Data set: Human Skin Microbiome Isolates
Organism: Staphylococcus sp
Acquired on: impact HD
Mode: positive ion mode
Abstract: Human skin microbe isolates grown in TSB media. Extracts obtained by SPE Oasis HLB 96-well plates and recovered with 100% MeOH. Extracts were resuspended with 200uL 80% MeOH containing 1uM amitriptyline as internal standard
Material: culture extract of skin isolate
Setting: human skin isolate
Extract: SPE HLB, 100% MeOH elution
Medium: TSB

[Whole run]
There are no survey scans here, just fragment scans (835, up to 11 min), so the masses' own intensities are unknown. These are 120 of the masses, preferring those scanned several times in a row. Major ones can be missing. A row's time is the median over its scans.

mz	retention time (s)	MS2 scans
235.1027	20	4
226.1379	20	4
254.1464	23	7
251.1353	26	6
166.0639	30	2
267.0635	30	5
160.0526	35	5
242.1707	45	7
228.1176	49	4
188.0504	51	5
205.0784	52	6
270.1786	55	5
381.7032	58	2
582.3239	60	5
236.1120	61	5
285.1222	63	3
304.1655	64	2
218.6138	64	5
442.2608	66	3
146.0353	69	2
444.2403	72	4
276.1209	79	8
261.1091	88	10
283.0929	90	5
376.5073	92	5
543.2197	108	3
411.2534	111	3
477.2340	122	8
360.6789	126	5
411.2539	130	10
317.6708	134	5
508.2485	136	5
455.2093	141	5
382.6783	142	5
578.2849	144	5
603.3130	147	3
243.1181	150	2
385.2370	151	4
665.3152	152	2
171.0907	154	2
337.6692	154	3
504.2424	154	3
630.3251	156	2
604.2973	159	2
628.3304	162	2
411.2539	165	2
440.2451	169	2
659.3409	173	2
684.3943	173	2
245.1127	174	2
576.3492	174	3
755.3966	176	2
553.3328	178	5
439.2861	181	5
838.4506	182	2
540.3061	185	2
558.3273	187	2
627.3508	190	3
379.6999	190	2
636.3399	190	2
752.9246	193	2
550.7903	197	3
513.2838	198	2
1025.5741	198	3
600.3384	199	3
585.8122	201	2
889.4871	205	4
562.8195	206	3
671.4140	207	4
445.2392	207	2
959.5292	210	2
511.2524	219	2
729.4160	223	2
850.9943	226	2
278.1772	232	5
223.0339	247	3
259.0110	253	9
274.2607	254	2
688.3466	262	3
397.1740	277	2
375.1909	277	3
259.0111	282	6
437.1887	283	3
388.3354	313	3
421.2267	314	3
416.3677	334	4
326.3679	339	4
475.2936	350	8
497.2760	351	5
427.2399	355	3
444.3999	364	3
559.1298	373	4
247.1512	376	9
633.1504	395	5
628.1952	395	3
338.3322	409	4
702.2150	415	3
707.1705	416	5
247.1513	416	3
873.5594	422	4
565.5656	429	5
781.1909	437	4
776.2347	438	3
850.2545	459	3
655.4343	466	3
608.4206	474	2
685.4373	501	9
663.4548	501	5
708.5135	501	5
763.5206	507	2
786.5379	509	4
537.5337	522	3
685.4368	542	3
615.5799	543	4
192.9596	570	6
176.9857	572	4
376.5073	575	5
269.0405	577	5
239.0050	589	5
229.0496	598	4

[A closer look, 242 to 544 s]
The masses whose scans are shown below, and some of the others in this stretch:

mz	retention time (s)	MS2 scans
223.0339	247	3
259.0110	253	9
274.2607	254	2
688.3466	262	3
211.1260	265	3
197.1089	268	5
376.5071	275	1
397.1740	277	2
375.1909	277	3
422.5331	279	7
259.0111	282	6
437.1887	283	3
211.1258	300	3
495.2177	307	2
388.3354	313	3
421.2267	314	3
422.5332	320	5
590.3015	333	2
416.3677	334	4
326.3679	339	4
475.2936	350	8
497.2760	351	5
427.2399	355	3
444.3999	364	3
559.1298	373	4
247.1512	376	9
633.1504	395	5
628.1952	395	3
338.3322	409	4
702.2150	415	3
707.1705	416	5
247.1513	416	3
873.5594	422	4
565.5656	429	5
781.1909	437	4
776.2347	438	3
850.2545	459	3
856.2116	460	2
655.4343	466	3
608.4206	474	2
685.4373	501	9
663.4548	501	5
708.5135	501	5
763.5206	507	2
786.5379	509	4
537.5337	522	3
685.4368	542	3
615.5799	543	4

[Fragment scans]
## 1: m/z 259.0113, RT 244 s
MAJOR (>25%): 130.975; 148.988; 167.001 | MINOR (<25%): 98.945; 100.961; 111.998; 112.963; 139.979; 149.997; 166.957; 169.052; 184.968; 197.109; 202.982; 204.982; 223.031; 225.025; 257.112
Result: Reads as inorganic or metal-containing ion. This scan alone may not settle the call. Estimated probability 0.76.

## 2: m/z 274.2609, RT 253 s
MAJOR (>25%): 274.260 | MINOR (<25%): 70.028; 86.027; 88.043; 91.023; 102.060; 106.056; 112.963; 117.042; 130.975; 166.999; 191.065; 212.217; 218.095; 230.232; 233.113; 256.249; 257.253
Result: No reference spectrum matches. No formula scored well. Neutral losses: H2O to 256.249. By mass alone: 70.028 C3H4NO+.

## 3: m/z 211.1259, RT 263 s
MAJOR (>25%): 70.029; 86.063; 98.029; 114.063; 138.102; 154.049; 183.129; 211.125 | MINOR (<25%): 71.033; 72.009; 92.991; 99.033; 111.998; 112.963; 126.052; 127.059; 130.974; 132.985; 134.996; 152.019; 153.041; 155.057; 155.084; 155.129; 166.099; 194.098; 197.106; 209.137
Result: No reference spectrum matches. No formula scored well.

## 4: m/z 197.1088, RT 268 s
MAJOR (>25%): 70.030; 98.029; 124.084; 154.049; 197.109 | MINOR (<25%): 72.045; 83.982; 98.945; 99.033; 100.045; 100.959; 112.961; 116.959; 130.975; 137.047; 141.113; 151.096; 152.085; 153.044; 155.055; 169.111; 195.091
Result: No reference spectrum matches. No formula scored well.

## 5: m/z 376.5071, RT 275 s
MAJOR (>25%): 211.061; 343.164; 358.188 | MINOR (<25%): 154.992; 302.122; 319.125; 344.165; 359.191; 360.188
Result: Reads as inorganic or metal-containing ion. This scan alone may not settle the call. Estimated probability 0.78.

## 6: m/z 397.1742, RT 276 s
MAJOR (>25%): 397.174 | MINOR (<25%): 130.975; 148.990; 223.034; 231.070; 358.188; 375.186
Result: Tentative composition C20H26N2NaO5+. This scan alone may not settle the call.

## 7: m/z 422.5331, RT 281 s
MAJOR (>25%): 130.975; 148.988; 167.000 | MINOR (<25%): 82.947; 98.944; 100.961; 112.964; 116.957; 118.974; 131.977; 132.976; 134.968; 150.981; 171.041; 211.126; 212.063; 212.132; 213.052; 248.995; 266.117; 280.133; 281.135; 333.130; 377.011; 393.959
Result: Reads as inorganic or metal-containing ion. Estimated probability 0.80.

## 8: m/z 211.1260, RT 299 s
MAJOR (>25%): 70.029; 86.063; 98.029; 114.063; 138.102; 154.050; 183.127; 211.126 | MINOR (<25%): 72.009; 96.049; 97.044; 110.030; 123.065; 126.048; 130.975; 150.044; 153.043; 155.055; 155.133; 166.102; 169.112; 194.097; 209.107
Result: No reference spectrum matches. No formula scored well.

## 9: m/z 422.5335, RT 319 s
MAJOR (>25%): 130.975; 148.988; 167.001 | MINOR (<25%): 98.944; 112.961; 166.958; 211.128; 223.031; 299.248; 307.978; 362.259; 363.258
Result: Reads as inorganic or metal-containing ion. This scan alone may not settle the call. Estimated probability 0.78.

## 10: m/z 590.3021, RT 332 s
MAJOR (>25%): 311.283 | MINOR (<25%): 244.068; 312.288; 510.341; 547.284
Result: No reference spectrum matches. No formula scored well.

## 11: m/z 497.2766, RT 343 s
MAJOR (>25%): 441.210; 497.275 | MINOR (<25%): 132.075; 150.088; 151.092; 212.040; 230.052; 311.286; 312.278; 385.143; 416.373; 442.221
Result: Tentative composition C26H34N8NaO+. This scan alone may not settle the call.

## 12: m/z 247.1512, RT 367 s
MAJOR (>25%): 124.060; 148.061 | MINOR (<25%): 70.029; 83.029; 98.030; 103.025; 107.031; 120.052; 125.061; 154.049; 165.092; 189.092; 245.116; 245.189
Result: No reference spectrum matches. No formula scored well.

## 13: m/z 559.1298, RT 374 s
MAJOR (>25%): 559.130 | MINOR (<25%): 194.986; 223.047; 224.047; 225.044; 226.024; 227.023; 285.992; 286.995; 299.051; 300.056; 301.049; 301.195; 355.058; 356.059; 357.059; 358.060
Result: Tentative composition C26H25ClN6NaO3S+. This scan alone may not settle the call. Estimated probability 0.69.
Peak formulas, by exact mass: 285.992 C10H6ClN5NaS+; 357.059 C22H13O3S+; 559.130 precursor
Possible structures for C26H25ClN6O3S [M+Na]+ (probability): N#CCCN(C1CCCC1)S(=O)(=O)c1ccc(Nc2ncc3c(n2)-c2ccc(Cl)cc2NC(=O)C3)cc1: 0.08; [C-]#[N+]CCN(C1CCCC1)S(=O)(=O)c1ccc(Nc2ncc3c(n2)-c2ccc(Cl)cc2NC(=O)C3)cc1: 0.03; none of these: 0.89

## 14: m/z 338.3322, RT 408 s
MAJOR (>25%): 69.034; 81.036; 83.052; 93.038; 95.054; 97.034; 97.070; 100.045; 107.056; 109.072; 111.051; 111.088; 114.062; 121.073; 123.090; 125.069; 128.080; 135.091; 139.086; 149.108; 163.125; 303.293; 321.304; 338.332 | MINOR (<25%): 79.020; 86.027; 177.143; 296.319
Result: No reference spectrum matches. No formula scored well. Neutral losses: NH3 to 321.304.

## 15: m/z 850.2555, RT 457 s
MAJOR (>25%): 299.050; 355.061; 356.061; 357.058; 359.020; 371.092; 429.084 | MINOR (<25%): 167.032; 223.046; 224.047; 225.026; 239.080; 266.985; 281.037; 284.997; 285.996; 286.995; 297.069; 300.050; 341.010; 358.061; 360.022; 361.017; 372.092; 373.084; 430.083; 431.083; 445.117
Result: Tentative composition C42H44NO18+. This ion alone may not settle the call. Estimated probability 0.78.
Peak formulas, by exact mass: 284.997 C6H7NO12+•; 371.092 C23H15O5+; 372.092 C15H18NO10+; 429.084 C24H15NO7+•; 430.083 C13H20NO15+; 431.083 C17H19O13+; 445.117 C25H19NO7+•

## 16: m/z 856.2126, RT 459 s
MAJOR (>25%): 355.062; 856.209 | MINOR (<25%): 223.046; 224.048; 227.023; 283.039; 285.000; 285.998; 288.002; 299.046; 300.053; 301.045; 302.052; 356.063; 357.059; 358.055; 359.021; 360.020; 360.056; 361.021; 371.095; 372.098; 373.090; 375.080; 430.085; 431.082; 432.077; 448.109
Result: Tentative composition C42H40NaO18+. The selected precursor is its M+1 isotope peak.

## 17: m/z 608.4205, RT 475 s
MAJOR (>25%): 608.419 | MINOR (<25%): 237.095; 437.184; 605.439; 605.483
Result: Tentative composition C31H64NO6P2+. This scan alone may not settle the call.

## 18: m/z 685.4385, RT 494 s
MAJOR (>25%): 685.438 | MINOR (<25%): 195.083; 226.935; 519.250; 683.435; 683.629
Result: Ion formula C42H63NaO4P+; adduct and structure open. This ion alone may not settle the call.

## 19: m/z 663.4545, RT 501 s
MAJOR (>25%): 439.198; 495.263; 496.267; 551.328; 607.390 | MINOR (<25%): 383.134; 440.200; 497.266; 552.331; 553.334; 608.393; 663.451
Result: Level 2: Tris(2,4-di-tert-butylphenyl)phosphate | C42H63O4P | [M+H]+ | CC(C)(C)c1ccc(OP(=O)(Oc2ccc(C(C)(C)C)cc2C(C)(C)C)Oc2ccc(C(C)(C)C)cc2C(C)(C)C)c(C(C)(C)C)c1. Compound class: Organic phosphoric acids and derivatives.
Peak formulas, by exact mass: 551.328 C34H48O4P+; 607.390 C38H56O4P+ loss of C4H8; 663.451 precursor

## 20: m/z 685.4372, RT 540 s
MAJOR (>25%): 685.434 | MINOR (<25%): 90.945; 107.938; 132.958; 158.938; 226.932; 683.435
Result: Tentative composition C42H63NaO4P+. This ion alone may not settle the call.

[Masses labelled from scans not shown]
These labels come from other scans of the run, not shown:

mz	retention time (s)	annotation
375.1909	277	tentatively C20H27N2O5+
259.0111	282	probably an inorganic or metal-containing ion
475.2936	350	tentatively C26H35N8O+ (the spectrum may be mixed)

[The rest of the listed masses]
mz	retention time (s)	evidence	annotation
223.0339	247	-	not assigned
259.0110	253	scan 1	probably an inorganic or metal-containing ion
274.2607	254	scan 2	not assigned
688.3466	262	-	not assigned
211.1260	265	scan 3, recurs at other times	not assigned (perhaps background, or a peak's tail)
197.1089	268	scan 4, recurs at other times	not assigned (perhaps background, or a peak's tail)
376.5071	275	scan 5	probably an inorganic or metal-containing ion
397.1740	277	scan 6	tentatively C20H26N2NaO5+
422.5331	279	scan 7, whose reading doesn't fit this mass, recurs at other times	not assigned (perhaps background, or a peak's tail)
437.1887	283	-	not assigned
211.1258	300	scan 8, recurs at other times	not assigned (perhaps background, or a peak's tail)
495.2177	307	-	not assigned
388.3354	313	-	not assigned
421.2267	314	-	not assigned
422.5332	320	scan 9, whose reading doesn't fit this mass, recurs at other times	not assigned (perhaps background, or a peak's tail)
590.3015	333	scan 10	not assigned
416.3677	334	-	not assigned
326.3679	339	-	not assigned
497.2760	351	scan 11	tentatively C26H34N8NaO+
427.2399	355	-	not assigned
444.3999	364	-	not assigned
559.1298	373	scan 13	tentatively C26H25ClN6NaO3S+
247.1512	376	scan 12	not assigned
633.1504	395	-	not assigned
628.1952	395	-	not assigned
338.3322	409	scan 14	not assigned
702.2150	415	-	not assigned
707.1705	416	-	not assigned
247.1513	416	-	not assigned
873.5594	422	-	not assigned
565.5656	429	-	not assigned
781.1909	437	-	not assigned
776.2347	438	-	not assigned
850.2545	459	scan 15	tentatively C42H44NO18+
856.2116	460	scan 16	perhaps an isotope peak of C42H40NaO18+
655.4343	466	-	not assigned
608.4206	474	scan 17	tentatively C31H64NO6P2+
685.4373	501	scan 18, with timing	probably [M+Na]+ of the molecule that gives 663.4548 (putatively Tris(2,4-di-tert-butylphenyl)phosphate), usually a lab contaminant
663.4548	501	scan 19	putatively Tris(2,4-di-tert-butylphenyl)phosphate, C42H63O4P [M+H]+, usually a lab contaminant
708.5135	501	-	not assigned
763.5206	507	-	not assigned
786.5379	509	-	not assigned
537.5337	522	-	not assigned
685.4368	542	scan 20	tentatively C42H63NaO4P+
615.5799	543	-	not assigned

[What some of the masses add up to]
- At 501 s, 2 masses probably come from one molecule, putatively Tris(2,4-di-tert-butylphenyl)phosphate (C42H63O4P), usually a lab contaminant: 663.4548 [M+H]+ and 685.4373 [M+Na]+.